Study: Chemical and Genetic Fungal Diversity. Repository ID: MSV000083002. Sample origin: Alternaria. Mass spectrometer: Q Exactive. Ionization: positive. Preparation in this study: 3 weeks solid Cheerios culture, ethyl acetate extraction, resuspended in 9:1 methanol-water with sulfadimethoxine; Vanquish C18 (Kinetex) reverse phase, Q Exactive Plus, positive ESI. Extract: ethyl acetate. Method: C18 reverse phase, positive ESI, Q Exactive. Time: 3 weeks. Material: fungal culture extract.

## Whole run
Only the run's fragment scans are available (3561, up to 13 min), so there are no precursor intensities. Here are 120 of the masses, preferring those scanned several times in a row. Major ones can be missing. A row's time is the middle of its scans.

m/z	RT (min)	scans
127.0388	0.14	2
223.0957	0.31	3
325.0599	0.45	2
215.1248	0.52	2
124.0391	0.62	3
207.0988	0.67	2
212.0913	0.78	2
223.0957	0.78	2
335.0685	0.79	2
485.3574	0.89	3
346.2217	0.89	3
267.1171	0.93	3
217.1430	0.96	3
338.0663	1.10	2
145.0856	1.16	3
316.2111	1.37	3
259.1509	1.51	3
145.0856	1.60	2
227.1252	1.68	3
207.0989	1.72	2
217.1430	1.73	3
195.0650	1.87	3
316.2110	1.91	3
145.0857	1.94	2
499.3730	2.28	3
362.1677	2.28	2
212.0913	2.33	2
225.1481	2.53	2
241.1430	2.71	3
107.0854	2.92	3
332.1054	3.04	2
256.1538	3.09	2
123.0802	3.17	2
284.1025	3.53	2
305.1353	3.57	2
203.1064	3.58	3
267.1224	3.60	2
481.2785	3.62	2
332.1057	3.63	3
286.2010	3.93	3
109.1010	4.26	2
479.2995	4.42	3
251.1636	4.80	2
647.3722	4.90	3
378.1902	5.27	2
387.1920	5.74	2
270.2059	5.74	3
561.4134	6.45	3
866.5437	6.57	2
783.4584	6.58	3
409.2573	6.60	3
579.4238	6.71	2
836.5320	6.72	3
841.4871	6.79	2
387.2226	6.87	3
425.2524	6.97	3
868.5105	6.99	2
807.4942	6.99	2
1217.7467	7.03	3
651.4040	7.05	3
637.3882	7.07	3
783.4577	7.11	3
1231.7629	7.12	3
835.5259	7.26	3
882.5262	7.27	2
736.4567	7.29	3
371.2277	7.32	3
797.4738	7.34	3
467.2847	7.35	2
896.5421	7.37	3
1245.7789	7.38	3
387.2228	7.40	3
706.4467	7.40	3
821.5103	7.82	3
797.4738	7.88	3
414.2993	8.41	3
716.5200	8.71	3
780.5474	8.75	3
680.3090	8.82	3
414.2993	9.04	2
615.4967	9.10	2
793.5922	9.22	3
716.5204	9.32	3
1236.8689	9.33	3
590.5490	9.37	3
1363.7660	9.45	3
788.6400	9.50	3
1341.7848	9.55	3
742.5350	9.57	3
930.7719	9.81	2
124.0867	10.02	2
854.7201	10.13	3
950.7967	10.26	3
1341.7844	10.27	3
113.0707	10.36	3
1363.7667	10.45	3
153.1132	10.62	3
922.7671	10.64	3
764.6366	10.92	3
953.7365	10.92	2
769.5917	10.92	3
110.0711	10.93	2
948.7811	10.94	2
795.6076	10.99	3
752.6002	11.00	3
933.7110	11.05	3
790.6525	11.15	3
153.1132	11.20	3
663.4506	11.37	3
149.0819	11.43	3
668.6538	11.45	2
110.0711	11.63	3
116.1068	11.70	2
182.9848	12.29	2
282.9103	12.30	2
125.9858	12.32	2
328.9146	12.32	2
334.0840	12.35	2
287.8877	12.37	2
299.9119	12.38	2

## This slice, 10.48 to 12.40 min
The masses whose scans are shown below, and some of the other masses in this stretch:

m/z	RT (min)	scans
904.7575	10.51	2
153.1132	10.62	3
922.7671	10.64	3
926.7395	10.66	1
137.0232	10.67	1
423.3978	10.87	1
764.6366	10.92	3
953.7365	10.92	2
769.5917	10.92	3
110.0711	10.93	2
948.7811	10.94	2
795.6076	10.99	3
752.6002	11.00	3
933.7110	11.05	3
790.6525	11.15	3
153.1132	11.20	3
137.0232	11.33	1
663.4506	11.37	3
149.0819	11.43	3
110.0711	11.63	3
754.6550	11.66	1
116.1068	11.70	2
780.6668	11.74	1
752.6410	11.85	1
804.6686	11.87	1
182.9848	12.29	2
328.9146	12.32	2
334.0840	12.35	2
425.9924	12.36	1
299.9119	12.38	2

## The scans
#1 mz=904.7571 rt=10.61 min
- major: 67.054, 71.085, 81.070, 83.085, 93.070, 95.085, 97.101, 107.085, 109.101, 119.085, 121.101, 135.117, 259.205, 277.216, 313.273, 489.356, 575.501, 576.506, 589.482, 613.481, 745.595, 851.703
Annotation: Peaks explained: 575.501 C37H67O4+, 95.085 C7H11+. The ion is C55H102NO8+.

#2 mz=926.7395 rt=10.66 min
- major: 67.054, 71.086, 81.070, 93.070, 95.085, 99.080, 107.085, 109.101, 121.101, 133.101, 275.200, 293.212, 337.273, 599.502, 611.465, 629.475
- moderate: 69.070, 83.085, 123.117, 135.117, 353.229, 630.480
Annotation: Best ion formula, uncertain: C55H101NNaO8+. This ion alone may not settle the call.

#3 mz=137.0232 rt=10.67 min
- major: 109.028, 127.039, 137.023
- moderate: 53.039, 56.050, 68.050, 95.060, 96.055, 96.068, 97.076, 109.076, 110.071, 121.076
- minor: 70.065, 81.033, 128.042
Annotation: Mass differences fit CO to 109.028. Fragments: 109.028 C6H5O2+, 81.033 C5H5O+, 53.039 C4H5+. Best ion formula, uncertain: C7H5O3+.

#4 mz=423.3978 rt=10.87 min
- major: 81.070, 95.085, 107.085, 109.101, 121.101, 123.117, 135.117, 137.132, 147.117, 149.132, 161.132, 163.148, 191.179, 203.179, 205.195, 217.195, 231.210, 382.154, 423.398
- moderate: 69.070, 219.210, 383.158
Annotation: Peaks explained: 123.117 C9H15+, 109.101 C8H13+, 95.085 C7H11+. The ion is C31H51+.

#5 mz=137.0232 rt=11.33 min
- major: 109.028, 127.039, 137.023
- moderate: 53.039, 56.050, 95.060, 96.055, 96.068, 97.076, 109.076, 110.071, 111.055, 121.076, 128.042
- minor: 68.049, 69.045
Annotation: Mass differences fit CO to 109.028. Assigned ions: 109.028 C6H5O2+, 53.039 C4H5+. Best ion formula, uncertain: C7H5O3+.

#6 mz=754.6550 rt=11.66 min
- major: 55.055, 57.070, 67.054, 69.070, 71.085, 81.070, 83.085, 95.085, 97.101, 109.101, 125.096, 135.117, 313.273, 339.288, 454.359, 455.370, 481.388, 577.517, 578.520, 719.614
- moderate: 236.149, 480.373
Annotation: Candidate ion formulas, none certain: C45H88NO7+ 0.69. Assuming C45H88NO7+: fragment formulas: 481.388 C29H53O5+, 95.085 C7H11+. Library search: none.

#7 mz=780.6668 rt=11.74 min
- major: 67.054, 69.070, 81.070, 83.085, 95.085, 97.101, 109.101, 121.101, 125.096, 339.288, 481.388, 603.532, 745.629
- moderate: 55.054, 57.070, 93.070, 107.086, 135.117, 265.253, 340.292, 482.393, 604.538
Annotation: C47H90NO7+; most likely C47H86O7 as [M+NH4]+. No structure assigned. Class: Glycerolipids.

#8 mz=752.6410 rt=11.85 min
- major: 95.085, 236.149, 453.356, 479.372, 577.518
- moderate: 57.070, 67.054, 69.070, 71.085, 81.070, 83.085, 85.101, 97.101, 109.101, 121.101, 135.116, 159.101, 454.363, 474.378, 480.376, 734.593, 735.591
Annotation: Assigned ions: 577.518 C37H69O4+, 479.372 C29H51O5+, 453.356 C27H49O5+, 95.085 C7H11+. Level 3: DGTS 35:1 | C45H85NO7 | [M+H]+. Only the total of carbons and double bonds is known.

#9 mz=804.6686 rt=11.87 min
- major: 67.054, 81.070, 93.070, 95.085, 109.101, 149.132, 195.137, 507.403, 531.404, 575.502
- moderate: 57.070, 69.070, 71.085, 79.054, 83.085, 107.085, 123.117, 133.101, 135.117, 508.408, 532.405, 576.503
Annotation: By mass alone: 109.101 C8H13+, 95.085 C7H11+, 93.070 C7H9+, 81.070 C6H9+, 67.054 C5H7+. No confident formula. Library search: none.

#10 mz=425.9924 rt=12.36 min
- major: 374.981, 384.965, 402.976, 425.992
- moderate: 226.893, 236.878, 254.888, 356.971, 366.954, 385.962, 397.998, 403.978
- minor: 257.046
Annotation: Reads as inorganic or metal-containing ion.

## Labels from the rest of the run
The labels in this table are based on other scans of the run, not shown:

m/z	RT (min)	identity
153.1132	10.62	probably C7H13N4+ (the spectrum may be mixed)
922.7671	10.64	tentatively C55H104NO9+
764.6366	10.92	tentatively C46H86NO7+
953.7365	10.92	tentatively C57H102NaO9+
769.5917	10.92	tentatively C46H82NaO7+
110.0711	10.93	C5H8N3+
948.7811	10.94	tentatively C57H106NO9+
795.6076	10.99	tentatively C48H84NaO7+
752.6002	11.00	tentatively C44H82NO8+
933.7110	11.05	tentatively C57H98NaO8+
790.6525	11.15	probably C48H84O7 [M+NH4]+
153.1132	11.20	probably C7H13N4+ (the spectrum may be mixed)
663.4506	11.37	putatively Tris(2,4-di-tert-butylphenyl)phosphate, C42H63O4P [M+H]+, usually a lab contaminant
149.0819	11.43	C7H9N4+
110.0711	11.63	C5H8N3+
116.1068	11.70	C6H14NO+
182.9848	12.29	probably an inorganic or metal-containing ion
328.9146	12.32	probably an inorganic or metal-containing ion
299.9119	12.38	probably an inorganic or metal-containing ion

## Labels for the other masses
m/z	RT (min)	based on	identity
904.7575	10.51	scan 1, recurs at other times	C55H102NO8+ (perhaps background, or a peak's tail)
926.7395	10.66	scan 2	tentatively C55H101NNaO8+
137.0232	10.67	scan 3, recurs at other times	tentatively C7H5O3+ (perhaps background, or a peak's tail)
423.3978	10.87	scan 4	C31H51+
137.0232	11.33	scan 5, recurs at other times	tentatively C7H5O3+ (perhaps background, or a peak's tail)
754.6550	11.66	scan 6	unlabelled
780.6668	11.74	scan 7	probably C47H86O7 [M+NH4]+
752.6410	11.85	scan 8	DGTS 35:1, C45H85NO7 [M+H]+
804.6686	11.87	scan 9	unlabelled
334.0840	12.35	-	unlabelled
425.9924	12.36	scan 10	probably an inorganic or metal-containing ion